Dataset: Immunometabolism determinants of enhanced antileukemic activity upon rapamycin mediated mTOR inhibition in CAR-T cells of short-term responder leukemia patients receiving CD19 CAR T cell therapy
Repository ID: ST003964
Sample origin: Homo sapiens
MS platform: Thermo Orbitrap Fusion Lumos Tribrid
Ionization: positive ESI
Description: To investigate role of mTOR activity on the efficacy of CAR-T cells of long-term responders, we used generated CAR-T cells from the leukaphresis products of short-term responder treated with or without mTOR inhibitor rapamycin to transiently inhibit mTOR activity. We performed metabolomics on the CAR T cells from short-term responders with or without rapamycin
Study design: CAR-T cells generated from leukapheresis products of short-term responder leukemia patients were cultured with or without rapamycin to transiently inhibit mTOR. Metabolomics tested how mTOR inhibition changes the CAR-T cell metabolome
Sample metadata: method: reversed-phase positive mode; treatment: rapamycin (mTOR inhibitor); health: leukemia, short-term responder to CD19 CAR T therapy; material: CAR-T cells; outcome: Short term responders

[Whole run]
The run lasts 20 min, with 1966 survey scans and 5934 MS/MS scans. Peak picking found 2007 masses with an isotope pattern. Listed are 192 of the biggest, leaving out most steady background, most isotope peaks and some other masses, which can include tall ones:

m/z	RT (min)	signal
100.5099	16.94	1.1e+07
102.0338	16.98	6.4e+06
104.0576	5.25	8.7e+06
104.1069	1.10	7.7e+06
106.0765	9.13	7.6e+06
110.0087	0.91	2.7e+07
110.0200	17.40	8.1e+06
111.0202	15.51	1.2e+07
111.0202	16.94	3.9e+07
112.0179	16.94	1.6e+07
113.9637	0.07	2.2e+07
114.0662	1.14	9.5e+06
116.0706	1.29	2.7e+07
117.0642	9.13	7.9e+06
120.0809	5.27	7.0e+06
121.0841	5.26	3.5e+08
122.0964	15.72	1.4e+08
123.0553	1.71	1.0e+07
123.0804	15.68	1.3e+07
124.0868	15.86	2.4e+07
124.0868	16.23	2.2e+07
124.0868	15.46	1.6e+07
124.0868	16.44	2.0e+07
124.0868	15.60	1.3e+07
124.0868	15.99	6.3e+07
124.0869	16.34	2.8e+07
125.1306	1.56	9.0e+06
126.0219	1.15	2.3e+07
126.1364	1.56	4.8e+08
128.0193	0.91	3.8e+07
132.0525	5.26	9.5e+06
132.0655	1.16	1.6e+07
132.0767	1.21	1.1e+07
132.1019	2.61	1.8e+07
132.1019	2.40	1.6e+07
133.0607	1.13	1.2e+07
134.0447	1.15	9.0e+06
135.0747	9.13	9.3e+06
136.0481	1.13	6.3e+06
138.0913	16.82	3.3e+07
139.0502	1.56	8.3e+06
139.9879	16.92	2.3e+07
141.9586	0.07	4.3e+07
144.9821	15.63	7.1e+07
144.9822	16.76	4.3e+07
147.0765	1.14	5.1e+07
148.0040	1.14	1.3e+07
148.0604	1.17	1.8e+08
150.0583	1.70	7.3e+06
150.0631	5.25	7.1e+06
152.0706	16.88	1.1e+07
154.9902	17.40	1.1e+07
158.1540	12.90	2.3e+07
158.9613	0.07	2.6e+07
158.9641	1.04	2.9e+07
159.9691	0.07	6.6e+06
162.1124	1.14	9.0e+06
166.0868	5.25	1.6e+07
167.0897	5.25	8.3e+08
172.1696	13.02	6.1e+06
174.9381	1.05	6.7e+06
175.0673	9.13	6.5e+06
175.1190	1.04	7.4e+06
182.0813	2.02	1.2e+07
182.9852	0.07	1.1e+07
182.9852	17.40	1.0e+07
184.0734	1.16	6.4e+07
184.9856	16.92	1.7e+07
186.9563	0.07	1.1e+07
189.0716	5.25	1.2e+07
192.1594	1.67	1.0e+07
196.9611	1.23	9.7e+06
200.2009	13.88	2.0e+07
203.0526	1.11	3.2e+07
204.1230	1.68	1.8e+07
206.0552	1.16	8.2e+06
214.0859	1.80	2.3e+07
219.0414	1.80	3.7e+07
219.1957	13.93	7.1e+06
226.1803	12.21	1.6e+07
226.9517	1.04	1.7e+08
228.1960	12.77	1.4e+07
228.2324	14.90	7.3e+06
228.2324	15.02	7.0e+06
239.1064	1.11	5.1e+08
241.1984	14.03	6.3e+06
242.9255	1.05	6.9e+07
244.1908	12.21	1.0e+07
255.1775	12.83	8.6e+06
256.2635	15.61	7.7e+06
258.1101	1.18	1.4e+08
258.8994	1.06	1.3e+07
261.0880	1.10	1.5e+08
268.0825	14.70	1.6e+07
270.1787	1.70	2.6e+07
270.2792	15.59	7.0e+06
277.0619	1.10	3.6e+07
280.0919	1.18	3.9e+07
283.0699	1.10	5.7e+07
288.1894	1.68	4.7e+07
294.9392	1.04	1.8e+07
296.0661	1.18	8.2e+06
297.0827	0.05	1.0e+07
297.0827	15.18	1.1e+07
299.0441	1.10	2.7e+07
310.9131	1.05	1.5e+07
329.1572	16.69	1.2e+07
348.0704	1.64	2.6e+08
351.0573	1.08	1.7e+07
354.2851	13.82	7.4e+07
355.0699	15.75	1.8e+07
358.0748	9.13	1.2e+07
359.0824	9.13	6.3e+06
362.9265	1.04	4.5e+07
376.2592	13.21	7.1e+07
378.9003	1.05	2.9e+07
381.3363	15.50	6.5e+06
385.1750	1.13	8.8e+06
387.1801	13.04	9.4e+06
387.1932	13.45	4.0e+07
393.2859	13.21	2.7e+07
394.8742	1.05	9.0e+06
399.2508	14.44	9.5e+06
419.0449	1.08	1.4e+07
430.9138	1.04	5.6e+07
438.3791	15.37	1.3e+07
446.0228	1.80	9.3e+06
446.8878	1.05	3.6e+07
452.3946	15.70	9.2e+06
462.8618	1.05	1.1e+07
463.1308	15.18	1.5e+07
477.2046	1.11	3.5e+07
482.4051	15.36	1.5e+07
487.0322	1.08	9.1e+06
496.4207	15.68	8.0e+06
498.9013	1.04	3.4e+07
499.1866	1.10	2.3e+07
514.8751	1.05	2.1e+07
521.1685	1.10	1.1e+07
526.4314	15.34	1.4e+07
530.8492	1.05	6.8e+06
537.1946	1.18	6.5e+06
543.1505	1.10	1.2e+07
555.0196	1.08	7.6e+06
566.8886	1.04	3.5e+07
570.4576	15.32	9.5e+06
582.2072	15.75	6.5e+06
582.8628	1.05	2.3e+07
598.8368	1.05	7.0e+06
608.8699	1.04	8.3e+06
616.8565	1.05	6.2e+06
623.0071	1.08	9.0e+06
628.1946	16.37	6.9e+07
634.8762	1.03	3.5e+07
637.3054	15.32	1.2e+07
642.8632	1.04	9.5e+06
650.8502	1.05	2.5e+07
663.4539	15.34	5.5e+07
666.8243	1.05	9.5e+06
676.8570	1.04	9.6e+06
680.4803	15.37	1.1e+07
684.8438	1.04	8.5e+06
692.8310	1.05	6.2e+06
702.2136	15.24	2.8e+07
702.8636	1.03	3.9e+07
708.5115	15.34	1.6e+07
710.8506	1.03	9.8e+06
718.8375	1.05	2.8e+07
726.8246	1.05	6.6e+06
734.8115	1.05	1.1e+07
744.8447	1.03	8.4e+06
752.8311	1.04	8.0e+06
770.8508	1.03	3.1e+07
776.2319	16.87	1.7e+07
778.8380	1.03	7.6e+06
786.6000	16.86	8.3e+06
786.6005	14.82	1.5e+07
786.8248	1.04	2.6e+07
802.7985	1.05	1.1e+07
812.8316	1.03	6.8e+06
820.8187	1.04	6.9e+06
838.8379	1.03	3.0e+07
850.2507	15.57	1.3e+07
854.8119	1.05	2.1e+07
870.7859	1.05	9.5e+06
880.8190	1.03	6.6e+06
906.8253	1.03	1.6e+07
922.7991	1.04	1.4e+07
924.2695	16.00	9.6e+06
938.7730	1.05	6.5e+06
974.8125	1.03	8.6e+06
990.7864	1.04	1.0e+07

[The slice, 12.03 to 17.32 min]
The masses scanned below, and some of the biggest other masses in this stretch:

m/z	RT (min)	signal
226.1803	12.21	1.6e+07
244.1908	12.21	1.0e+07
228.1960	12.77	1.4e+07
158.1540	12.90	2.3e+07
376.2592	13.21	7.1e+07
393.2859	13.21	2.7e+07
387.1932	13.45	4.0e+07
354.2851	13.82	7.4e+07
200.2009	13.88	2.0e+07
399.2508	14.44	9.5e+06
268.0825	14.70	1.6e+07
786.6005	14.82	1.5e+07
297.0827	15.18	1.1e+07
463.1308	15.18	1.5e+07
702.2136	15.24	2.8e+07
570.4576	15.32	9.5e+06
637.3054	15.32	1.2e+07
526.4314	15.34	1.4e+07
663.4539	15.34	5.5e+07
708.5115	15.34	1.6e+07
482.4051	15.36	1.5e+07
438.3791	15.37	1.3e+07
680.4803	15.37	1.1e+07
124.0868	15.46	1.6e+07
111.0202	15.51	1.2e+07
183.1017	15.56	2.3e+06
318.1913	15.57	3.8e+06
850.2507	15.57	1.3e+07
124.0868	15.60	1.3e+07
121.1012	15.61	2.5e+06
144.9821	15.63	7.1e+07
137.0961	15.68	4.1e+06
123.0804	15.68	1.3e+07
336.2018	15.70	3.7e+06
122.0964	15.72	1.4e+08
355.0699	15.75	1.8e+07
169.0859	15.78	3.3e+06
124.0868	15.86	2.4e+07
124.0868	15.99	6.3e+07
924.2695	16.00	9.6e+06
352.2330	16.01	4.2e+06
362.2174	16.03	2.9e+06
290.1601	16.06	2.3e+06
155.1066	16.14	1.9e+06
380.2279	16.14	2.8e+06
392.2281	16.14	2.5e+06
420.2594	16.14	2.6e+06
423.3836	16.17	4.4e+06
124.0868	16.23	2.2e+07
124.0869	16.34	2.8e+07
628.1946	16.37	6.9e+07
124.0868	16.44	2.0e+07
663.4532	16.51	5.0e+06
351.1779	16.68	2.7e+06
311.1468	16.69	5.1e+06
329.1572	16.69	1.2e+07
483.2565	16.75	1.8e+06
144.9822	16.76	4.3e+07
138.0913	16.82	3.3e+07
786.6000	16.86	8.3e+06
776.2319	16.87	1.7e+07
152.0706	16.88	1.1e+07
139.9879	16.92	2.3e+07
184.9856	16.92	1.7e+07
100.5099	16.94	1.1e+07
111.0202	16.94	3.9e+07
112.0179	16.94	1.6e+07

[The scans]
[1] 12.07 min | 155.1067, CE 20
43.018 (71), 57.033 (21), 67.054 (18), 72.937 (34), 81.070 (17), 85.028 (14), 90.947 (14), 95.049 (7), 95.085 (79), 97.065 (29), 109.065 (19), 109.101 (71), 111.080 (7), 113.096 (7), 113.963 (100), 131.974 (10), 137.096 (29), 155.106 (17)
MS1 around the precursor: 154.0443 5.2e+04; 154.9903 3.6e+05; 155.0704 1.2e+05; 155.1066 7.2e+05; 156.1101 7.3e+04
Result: Likely formula C9H14O2 ([M+H]+, ion C9H15O2+).
Assigned peaks: 43.018 C2H3O+ | 57.033 C3H5O+ loss of C6H10O | 67.054 C5H7+ loss of C4H8O2 | 81.070 C6H9+ loss of C3H6O2 | 85.028 C4H5O2+ loss of C5H10 | 95.049 C6H7O+ loss of C3H8O | 95.085 C7H11+ loss of C2H4O2 | 97.065 C6H9O+ loss of C3H6O | 109.065 C7H9O+ loss of C2H6O | 109.101 C8H13+ loss of CH2O2 | 111.080 C7H11O+ loss of C2H4O | 113.096 C7H13O+ loss of C2H2O | 137.096 C9H13O+ loss of H2O | 155.106 C9H15O2+ precursor

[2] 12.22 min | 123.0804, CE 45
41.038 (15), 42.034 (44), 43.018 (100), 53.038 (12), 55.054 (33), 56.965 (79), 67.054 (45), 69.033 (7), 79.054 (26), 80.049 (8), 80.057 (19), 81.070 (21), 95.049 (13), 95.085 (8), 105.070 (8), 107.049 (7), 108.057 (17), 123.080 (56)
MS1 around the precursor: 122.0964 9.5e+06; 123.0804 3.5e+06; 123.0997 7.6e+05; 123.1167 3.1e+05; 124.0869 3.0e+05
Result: Likely formula C8H10O ([M+H]+, ion C8H11O+).
Assigned peaks: 41.038 C3H5+ loss of C5H6O | 43.018 C2H3O+ loss of C6H8 | 53.038 C4H5+ loss of C4H6O | 55.054 C4H7+ loss of C4H4O | 67.054 C5H7+ loss of C3H4O | 69.033 C4H5O+ loss of C4H6 | 79.054 C6H7+ loss of C2H4O | 81.070 C6H9+ loss of C2H2O | 95.049 C6H7O+ loss of C2H4 | 95.085 C7H11+ loss of CO | 105.070 C8H9+ loss of H2O | 107.049 C7H7O+ loss of CH4 | 108.057 C7H8O+• | 123.080 C8H11O+ precursor

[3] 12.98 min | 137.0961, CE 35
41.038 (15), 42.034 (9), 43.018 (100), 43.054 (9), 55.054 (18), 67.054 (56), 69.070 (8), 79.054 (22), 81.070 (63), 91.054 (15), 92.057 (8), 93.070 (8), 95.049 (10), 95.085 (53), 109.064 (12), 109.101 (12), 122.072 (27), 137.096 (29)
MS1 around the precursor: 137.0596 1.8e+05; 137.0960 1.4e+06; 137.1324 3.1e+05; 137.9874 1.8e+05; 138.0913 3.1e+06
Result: Ion formula C9H13O+; adduct and structure open.
Assigned peaks: 41.038 C3H5+ loss of C6H8O | 43.018 C2H3O+ loss of C7H10 | 43.054 C3H7+ loss of C6H6O | 55.054 C4H7+ loss of C5H6O | 67.054 C5H7+ loss of C4H6O | 69.070 C5H9+ loss of C4H4O | 79.054 C6H7+ loss of C3H6O | 81.070 C6H9+ loss of C3H4O | 91.054 C7H7+ loss of C2H6O | 93.070 C7H9+ loss of C2H4O | 95.049 C6H7O+ loss of C3H6 | 95.085 C7H11+ loss of C2H2O | 109.064 C7H9O+ loss of C2H4 | 109.101 C8H13+ loss of CO | 122.072 C8H10O+• | 137.096 C9H13O+ precursor

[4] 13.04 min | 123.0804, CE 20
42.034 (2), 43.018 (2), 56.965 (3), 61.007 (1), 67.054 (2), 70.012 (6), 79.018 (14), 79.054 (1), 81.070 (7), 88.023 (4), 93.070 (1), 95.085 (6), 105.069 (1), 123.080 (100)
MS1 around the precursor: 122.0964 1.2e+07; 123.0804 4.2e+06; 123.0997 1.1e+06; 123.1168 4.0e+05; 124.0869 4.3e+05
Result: Ion formula C8H11O+; adduct and structure open.
Assigned peaks: 43.018 C2H3O+ loss of C6H8 | 67.054 C5H7+ loss of C3H4O | 79.018 C5H3O+ loss of C3H8 | 79.054 C6H7+ loss of C2H4O | 81.070 C6H9+ loss of C2H2O | 93.070 C7H9+ loss of CH2O | 95.085 C7H11+ loss of CO | 123.080 C8H11O+ precursor

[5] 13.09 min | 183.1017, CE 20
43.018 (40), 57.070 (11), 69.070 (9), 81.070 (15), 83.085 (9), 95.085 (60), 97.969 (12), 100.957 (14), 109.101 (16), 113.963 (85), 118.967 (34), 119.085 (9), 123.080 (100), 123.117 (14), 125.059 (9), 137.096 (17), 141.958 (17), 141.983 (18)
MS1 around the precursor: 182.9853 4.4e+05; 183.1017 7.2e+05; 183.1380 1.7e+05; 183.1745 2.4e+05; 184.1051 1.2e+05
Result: Likely formula C10H14O3 ([M+H]+, ion C10H15O3+). The spectrum may be mixed.
Assigned peaks: 43.018 C2H3O+ | 57.070 C4H9+ | 69.070 C5H9+ | 81.070 C6H9+ | 83.085 C6H11+ | 95.085 C7H11+ loss of C3H4O3 | 109.101 C8H13+ loss of C2H2O3 | 119.085 C9H11+ loss of CH2O2 + H2O | 123.080 C8H11O+ loss of C2H4O2 | 125.059 C7H9O2+ loss of C3H6O | 137.096 C9H13O+ loss of CH2O2

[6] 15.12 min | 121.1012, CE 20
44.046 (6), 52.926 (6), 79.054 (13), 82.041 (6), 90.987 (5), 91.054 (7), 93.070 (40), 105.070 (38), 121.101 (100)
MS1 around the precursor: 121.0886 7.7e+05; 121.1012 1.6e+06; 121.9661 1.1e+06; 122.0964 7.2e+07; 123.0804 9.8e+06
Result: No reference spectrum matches. No formula scored well. Losses from the precursor: C2H4 to 93.070, C3H6 to 79.054. Small ions: 105.070 C8H9+, 93.070 C7H9+, 91.054 C7H7+, 79.054 C6H7+. Possible markers: 91.054 (benzyl or tropylium).

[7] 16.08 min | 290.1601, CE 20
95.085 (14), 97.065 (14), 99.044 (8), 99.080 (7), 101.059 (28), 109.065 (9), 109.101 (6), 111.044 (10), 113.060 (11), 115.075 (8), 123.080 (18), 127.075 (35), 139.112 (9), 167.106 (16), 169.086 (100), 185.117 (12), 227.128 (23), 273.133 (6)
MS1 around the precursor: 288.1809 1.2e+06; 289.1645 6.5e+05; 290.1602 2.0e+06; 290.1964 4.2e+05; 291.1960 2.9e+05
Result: Ion formula C13H24NO6+; adduct and structure open.
Assigned peaks: 95.085 C7H11+ | 97.065 C6H9O+ | 99.044 C5H7O2+ | 99.080 C6H11O+ | 101.059 C5H9O2+ | 109.065 C7H9O+ | 109.101 C8H13+ | 111.044 C6H7O2+ | 113.060 C6H9O2+ | 115.075 C6H11O2+ | 123.080 C8H11O+ | 127.075 C7H11O2+ | 139.112 C9H15O+ | 167.106 C10H15O2+ | 169.086 C9H13O3+ | 185.117 C10H17O3+ | 227.128 C12H19O4+ loss of CH5NO2 | 273.133 C13H21O6+ loss of NH3

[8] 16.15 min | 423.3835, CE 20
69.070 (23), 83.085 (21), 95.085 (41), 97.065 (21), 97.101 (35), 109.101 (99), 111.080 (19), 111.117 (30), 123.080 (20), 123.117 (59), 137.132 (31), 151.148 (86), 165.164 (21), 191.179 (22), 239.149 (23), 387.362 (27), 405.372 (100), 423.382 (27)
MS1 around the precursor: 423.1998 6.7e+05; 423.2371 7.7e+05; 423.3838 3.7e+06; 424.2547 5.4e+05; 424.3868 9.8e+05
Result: Ion formula C27H51O3+; adduct and structure open.
Assigned peaks: 69.070 C5H9+ | 83.085 C6H11+ | 95.085 C7H11+ | 97.065 C6H9O+ | 97.101 C7H13+ | 109.101 C8H13+ | 111.080 C7H11O+ | 111.117 C8H15+ | 123.080 C8H11O+ | 123.117 C9H15+ | 137.132 C10H17+ | 151.148 C11H19+ | 165.164 C12H21+ | 191.179 C14H23+ | 387.362 C27H47O+ loss of 2 H2O | 405.372 C27H49O2+ loss of H2O | 423.382 C27H51O3+ precursor

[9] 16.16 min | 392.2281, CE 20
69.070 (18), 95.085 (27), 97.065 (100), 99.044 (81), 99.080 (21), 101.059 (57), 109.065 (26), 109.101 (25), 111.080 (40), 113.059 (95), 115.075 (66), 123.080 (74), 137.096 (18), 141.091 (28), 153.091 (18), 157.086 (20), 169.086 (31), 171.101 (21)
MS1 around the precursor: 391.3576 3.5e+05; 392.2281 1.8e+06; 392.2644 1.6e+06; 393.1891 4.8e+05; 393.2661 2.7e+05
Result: Ion formula C18H34NO8+; adduct and structure open.
Assigned peaks: 69.070 C5H9+ | 95.085 C7H11+ | 97.065 C6H9O+ | 99.044 C5H7O2+ | 99.080 C6H11O+ | 101.059 C5H9O2+ | 109.065 C7H9O+ | 109.101 C8H13+ | 111.080 C7H11O+ | 113.059 C6H9O2+ | 115.075 C6H11O2+ | 123.080 C8H11O+ | 137.096 C9H13O+ | 141.091 C8H13O2+ | 153.091 C9H13O2+ | 157.086 C8H13O3+ | 169.086 C9H13O3+ | 171.101 C9H15O3+

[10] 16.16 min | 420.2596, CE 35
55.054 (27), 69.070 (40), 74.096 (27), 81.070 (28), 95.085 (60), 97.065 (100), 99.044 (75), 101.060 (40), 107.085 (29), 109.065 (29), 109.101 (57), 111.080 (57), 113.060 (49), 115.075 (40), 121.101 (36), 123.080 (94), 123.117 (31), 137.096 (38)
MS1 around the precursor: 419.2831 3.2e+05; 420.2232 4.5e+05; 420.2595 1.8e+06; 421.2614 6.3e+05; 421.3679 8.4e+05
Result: Ion formula C20H38NO8+; adduct and structure open.
Assigned peaks: 55.054 C4H7+ | 69.070 C5H9+ | 81.070 C6H9+ | 95.085 C7H11+ | 97.065 C6H9O+ | 99.044 C5H7O2+ | 101.060 C5H9O2+ | 107.085 C8H11+ | 109.065 C7H9O+ | 109.101 C8H13+ | 111.080 C7H11O+ | 113.060 C6H9O2+ | 115.075 C6H11O2+ | 121.101 C9H13+ | 123.080 C8H11O+ | 123.117 C9H15+ | 137.096 C9H13O+

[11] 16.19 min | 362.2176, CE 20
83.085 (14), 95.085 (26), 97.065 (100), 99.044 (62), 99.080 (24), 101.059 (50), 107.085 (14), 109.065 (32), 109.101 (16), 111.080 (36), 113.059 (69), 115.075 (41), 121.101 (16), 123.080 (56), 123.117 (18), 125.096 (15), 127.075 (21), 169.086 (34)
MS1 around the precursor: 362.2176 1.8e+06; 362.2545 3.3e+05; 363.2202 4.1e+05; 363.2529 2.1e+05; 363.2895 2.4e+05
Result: Likely formula C17H28O7 ([M+NH4]+, ion C17H32NO7+).
Assigned peaks: 83.085 C6H11+ | 95.085 C7H11+ | 97.065 C6H9O+ | 99.044 C5H7O2+ | 99.080 C6H11O+ | 101.059 C5H9O2+ | 107.085 C8H11+ | 109.065 C7H9O+ | 109.101 C8H13+ | 111.080 C7H11O+ | 113.059 C6H9O2+ | 115.075 C6H11O2+ | 121.101 C9H13+ | 123.080 C8H11O+ | 123.117 C9H15+ | 125.096 C8H13O+ | 127.075 C7H11O2+ | 169.086 C9H13O3+

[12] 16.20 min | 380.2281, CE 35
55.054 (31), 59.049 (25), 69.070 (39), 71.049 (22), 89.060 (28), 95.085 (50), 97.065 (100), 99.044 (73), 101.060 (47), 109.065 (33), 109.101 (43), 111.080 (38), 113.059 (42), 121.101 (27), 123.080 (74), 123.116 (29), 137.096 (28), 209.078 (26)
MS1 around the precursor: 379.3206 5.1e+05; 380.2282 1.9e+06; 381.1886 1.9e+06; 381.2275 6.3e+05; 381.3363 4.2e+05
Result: Likely formula C17H30O8 ([M+NH4]+, ion C17H34NO8+).
Assigned peaks: 55.054 C4H7+ | 59.049 C3H7O+ | 69.070 C5H9+ | 71.049 C4H7O+ | 89.060 C4H9O2+ | 95.085 C7H11+ | 97.065 C6H9O+ | 99.044 C5H7O2+ | 101.060 C5H9O2+ | 109.065 C7H9O+ | 109.101 C8H13+ | 111.080 C7H11O+ | 113.059 C6H9O2+ | 121.101 C9H13+ | 123.080 C8H11O+ | 123.116 C9H15+ | 137.096 C9H13O+

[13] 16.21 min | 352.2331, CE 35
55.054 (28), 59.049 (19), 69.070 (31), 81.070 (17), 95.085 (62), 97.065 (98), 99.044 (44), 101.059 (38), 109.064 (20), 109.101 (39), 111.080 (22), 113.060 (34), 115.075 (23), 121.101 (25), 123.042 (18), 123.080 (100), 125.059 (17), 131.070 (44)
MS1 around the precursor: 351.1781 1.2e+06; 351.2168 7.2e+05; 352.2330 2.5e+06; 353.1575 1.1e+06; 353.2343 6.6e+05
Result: Likely formula C16H30O7 ([M+NH4]+, ion C16H34NO7+).
Assigned peaks: 55.054 C4H7+ | 59.049 C3H7O+ | 69.070 C5H9+ | 81.070 C6H9+ | 95.085 C7H11+ | 97.065 C6H9O+ | 99.044 C5H7O2+ | 101.059 C5H9O2+ | 109.064 C7H9O+ | 109.101 C8H13+ | 111.080 C7H11O+ | 113.060 C6H9O2+ | 115.075 C6H11O2+ | 121.101 C9H13+ | 123.080 C8H11O+ | 125.059 C7H9O2+ | 131.070 C6H11O3+

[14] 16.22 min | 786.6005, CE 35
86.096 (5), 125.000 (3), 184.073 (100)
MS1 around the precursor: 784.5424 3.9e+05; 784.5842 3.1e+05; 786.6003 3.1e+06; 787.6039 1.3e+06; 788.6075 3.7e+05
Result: Ion formula C44H85NO8P+; adduct and structure open.
Assigned peaks: 86.096 C5H12N+ | 184.073 C5H15NO4P+

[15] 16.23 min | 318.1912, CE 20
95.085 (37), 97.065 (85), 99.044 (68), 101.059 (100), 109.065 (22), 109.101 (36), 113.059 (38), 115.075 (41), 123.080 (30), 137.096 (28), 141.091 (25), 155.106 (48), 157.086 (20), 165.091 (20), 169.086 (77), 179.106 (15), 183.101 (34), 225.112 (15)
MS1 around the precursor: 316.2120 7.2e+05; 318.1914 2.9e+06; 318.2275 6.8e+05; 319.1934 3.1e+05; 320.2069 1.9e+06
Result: Ion formula C15H28NO6+; adduct and structure open.
Assigned peaks: 95.085 C7H11+ | 97.065 C6H9O+ | 99.044 C5H7O2+ | 101.059 C5H9O2+ | 109.065 C7H9O+ | 109.101 C8H13+ | 113.059 C6H9O2+ | 115.075 C6H11O2+ | 123.080 C8H11O+ | 137.096 C9H13O+ | 141.091 C8H13O2+ | 155.106 C9H15O2+ | 157.086 C8H13O3+ | 165.091 C10H13O2+ | 169.086 C9H13O3+ | 183.101 C10H15O3+ | 225.112 C12H17O4+

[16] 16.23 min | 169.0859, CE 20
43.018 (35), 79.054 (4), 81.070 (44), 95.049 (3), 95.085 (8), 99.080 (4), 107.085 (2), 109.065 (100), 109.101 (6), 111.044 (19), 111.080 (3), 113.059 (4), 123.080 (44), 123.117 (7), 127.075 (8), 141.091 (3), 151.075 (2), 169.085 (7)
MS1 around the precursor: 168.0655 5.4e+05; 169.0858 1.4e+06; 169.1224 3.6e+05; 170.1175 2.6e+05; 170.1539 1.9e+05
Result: Ion formula C9H13O3+; adduct and structure open.
Assigned peaks: 43.018 C2H3O+ | 81.070 C6H9+ loss of C3H4O3 | 95.085 C7H11+ loss of C2H2O3 | 109.065 C7H9O+ loss of C2H4O2 | 111.044 C6H7O2+ loss of C3H6O | 113.059 C6H9O2+ loss of C3H4O | 123.080 C8H11O+ loss of CH2O2 | 127.075 C7H11O2+ loss of C2H2O | 169.085 C9H13O3+ precursor

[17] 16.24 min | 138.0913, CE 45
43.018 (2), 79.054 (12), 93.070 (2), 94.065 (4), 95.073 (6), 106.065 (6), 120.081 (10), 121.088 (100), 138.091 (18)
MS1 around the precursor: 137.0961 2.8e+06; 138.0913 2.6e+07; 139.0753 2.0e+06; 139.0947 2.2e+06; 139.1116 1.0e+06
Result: Ion formula C8H12NO+; adduct and structure open.
Assigned peaks: 79.054 C6H7+ loss of C2H5NO | 106.065 C7H8N+ loss of CH4O | 120.081 C8H10N+ loss of H2O | 121.088 C8H11N+• | 138.091 C8H12NO+ precursor
Structure candidates, most likely first: 0.17 2,4,6-Trimethylpyridine 1-oxide, Cc1cc(C)[n+]([O-])c(C)c1 as [M+H]+ | 0.06 1-hydroxy-2,3,6-trimethylpyridin-1-ium, Cc1ccc(C)[n+](O)c1C as [M]+ | 0.77 other

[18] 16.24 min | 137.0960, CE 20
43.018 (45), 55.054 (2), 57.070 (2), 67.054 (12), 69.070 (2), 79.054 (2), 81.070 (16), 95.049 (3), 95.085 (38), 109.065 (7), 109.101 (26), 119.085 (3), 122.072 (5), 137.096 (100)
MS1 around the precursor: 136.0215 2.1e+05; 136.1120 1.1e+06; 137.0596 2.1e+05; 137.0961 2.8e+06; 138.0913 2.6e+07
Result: Ion formula C9H13O+; adduct and structure open.
Assigned peaks: 43.018 C2H3O+ loss of C7H10 | 55.054 C4H7+ loss of C5H6O | 67.054 C5H7+ loss of C4H6O | 69.070 C5H9+ loss of C4H4O | 79.054 C6H7+ loss of C3H6O | 81.070 C6H9+ loss of C3H4O | 95.049 C6H7O+ loss of C3H6 | 95.085 C7H11+ loss of C2H2O | 109.065 C7H9O+ loss of C2H4 | 109.101 C8H13+ loss of CO | 119.085 C9H11+ loss of H2O | 122.072 C8H10O+• | 137.096 C9H13O+ precursor

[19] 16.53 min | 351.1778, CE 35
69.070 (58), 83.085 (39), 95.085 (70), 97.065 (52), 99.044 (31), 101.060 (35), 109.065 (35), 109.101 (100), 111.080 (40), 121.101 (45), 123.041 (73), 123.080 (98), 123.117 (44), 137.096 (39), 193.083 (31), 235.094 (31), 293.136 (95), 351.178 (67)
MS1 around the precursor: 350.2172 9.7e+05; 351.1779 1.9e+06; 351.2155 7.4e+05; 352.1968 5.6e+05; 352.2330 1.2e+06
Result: Ion formula C17H28NaO6+; adduct and structure open. This ion alone may not settle the call.
Assigned peaks: 69.070 C5H9+ | 83.085 C6H11+ | 95.085 C7H11+ | 97.065 C6H9O+ | 99.044 C5H7O2+ | 101.060 C5H9O2+ | 109.065 C7H9O+ | 109.101 C8H13+ | 111.080 C7H11O+ | 121.101 C9H13+ | 123.041 C5H8NaO2+ | 123.080 C8H11O+ | 123.117 C9H15+ | 137.096 C9H13O+ | 193.083 C9H14NaO3+ | 235.094 C11H16NaO4+ | 293.136 C14H22NaO5+ loss of C3H6O | 351.178 C17H28NaO6+ precursor

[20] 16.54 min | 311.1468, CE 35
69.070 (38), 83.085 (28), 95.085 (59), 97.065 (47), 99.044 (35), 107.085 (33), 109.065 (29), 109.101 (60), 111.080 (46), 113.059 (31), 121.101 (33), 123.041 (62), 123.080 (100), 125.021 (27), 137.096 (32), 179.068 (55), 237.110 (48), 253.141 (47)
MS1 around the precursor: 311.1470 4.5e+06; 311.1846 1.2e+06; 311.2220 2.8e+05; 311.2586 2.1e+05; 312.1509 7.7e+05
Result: Likely formula C14H24O6 ([M+Na]+, ion C14H24NaO6+). A better scan would help confirm this.
Assigned peaks: 69.070 C5H9+ | 83.085 C6H11+ | 95.085 C7H11+ | 97.065 C6H9O+ | 99.044 C5H7O2+ | 107.085 C8H11+ | 109.065 C7H9O+ | 109.101 C8H13+ | 111.080 C7H11O+ | 113.059 C6H9O2+ | 121.101 C9H13+ | 123.041 C5H8NaO2+ | 123.080 C8H11O+ | 125.021 C4H6NaO3+ | 137.096 C9H13O+ | 179.068 C8H12NaO3+ | 237.110 C11H18NaO4+ loss of C3H6O2 | 253.141 C12H22NaO4+ loss of C2H2O2

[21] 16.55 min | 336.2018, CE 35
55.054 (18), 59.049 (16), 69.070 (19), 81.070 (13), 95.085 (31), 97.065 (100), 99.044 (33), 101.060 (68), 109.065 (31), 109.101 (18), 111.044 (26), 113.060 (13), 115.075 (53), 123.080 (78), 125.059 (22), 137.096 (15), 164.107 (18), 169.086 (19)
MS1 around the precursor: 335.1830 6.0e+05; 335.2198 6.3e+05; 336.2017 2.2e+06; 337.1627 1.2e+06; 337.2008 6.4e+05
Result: Likely formula C15H26O7 ([M+NH4]+, ion C15H30NO7+).
Assigned peaks: 55.054 C4H7+ | 59.049 C3H7O+ | 69.070 C5H9+ | 81.070 C6H9+ | 95.085 C7H11+ | 97.065 C6H9O+ | 99.044 C5H7O2+ | 101.060 C5H9O2+ | 109.065 C7H9O+ | 109.101 C8H13+ | 111.044 C6H7O2+ | 113.060 C6H9O2+ | 115.075 C6H11O2+ | 123.080 C8H11O+ | 125.059 C7H9O2+ | 137.096 C9H13O+ | 164.107 C10H14NO+ | 169.086 C9H13O3+

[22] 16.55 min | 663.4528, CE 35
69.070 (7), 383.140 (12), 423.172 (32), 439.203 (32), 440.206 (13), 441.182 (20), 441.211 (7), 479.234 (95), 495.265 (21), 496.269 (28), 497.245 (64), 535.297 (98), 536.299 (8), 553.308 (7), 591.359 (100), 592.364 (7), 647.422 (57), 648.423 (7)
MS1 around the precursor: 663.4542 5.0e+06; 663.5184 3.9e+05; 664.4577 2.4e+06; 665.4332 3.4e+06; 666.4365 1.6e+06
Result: Likely Tris(2,4-di-tert-butylphenyl)phosphate, CC(C)(C)c1ccc(OP(=O)(Oc2ccc(C(C)(C)C)cc2C(C)(C)C)Oc2ccc(C(C)(C)C)cc2C(C)(C)C)c(C(C)(C)C)c1 (C42H63O4P, [M+H]+). Likely class: Organic phosphoric acids and derivatives. A better scan would help confirm this.
Assigned peaks: 69.070 C5H9+ | 383.140 C22H24O4P+ | 423.172 C25H28O4P+ | 439.203 C26H32O4P+ | 479.234 C29H36O4P+ | 495.265 C30H40O4P+ | 535.297 C33H44O4P+ | 591.359 C37H52O4P+ loss of C5H12 | 647.422 C41H60O4P+ loss of CH4
Structure candidates for C42H63O4P [M+H]+, most likely first: 0.77 Tris(2,4-di-tert-butylphenyl)phosphate, CC(C)(C)c1ccc(OP(=O)(Oc2ccc(C(C)(C)C)cc2C(C)(C)C)Oc2ccc(C(C)(C)C)cc2C(C)(C)C)c(C(C)(C)C)c1 | 0.03 tris(3,5-ditert-butylphenyl) phosphate, CC(C)(C)c1cc(OP(=O)(Oc2cc(C(C)(C)C)cc(C(C)(C)C)c2)Oc2cc(C(C)(C)C)cc(C(C)(C)C)c2)cc(C(C)(C)C)c1 | 0.20 other

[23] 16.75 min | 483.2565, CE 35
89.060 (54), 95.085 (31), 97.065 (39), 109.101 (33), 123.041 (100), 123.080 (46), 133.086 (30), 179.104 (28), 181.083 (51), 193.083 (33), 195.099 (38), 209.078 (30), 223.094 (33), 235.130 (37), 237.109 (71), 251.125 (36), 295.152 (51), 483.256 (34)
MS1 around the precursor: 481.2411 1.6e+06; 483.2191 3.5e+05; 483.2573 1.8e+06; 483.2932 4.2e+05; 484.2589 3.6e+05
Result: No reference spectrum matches. Formula candidates: C23H40NaO9+, score 0.52. The first would be C23H40O9 as [M+Na]+. Assuming C23H40NaO9+: assigned ions: 295.152 C14H24NaO5+, 251.125 C12H20NaO4+, 237.109 C11H18NaO4+, 235.130 C12H20NaO3+, 223.094 C10H16NaO4+, 209.078 C9H14NaO4+, 195.099 C9H16NaO3+, 193.083 C9H14NaO3+, 181.083 C8H14NaO3+, 179.104 C9H16NaO2+, 133.086 C6H13O3+, 123.080 C8H11O+, 123.041 C5H8NaO2+, 109.101 C8H13+, 97.065 C6H9O+, 95.085 C7H11+, 89.060 C4H9O2+.

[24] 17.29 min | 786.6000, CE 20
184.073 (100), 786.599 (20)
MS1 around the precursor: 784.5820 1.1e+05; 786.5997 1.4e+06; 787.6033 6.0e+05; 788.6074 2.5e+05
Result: Tentative composition C44H85NO8P+. Likely class: Glycerophospholipids.
Assigned peaks: 184.073 C5H15NO4P+ | 786.599 C44H85NO8P+ precursor

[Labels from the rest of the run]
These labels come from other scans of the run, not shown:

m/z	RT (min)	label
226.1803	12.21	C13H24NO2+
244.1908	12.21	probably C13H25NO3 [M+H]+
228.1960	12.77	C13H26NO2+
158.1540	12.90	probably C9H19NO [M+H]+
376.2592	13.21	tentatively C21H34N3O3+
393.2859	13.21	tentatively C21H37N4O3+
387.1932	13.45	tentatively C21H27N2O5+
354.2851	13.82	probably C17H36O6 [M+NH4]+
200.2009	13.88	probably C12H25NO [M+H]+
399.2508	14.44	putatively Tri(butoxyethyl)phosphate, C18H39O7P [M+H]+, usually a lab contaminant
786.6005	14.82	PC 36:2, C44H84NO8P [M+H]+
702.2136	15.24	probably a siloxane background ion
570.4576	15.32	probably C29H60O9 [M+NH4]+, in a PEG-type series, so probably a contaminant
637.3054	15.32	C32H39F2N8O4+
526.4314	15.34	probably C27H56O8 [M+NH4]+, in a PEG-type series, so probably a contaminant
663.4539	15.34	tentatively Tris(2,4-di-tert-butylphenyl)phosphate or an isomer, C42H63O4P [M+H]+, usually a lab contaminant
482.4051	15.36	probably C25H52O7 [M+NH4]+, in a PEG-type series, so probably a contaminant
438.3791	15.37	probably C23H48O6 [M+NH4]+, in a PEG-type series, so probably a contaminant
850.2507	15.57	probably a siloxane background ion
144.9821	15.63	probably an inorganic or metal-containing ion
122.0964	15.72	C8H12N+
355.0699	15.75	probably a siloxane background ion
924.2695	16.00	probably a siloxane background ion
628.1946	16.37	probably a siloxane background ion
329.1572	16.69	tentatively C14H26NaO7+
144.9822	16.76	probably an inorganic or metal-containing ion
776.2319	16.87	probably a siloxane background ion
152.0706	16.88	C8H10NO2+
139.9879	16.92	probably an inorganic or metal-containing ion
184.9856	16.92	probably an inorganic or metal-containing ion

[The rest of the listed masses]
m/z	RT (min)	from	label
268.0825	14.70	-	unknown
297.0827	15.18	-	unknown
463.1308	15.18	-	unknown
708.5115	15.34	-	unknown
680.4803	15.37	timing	probably [M+NH4]+ of the molecule that gives 663.4539 (tentatively Tris(2,4-di-tert-butylphenyl)phosphate or an isomer), usually a lab contaminant
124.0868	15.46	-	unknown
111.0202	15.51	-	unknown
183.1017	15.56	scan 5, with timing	C10H15O3+, probably an in-source fragment of the molecule that gives 318.1913 (C15H28NO6+)
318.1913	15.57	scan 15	C15H28NO6+
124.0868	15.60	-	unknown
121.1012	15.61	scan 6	unknown
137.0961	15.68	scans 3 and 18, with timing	C9H13O+, probably an in-source fragment of the molecule that gives 336.2018 (C15H26O7)
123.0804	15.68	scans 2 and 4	probably C8H10O [M+H]+
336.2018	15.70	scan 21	probably C15H26O7 [M+NH4]+
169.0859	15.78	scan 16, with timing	C9H13O3+, probably an in-source fragment of the molecule that gives 336.2018 (C15H26O7)
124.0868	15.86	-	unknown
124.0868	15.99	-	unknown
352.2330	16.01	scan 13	probably C16H30O7 [M+NH4]+
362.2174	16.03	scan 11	probably C17H28O7 [M+NH4]+
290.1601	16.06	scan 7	C13H24NO6+
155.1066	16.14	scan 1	probably C9H14O2 [M+H]+
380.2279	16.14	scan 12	probably C17H30O8 [M+NH4]+
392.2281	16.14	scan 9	C18H34NO8+
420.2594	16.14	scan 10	C20H38NO8+, in a PEG-type series, so probably a contaminant
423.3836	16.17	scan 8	C27H51O3+
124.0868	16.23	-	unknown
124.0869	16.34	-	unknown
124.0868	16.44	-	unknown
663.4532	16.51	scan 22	likely Tris(2,4-di-tert-butylphenyl)phosphate, C42H63O4P [M+H]+, usually a lab contaminant
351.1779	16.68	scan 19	probably C17H28NaO6+
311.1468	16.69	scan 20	probably C14H24O6 [M+Na]+
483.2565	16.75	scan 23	unknown
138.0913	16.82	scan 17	C8H12NO+
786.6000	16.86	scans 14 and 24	C44H85NO8P+
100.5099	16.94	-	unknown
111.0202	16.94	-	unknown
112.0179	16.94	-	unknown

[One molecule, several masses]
- At 15.34 min, 2 masses probably come from one molecule, tentatively Tris(2,4-di-tert-butylphenyl)phosphate or an isomer (C42H63O4P), usually a lab contaminant: 663.4539 [M+H]+ and 680.4803 [M+NH4]+.
- At 15.70 min, 3 masses probably come from one molecule, C15H26O7: 336.2018 [M+NH4]+, 137.0961 fragment and 169.0859 fragment.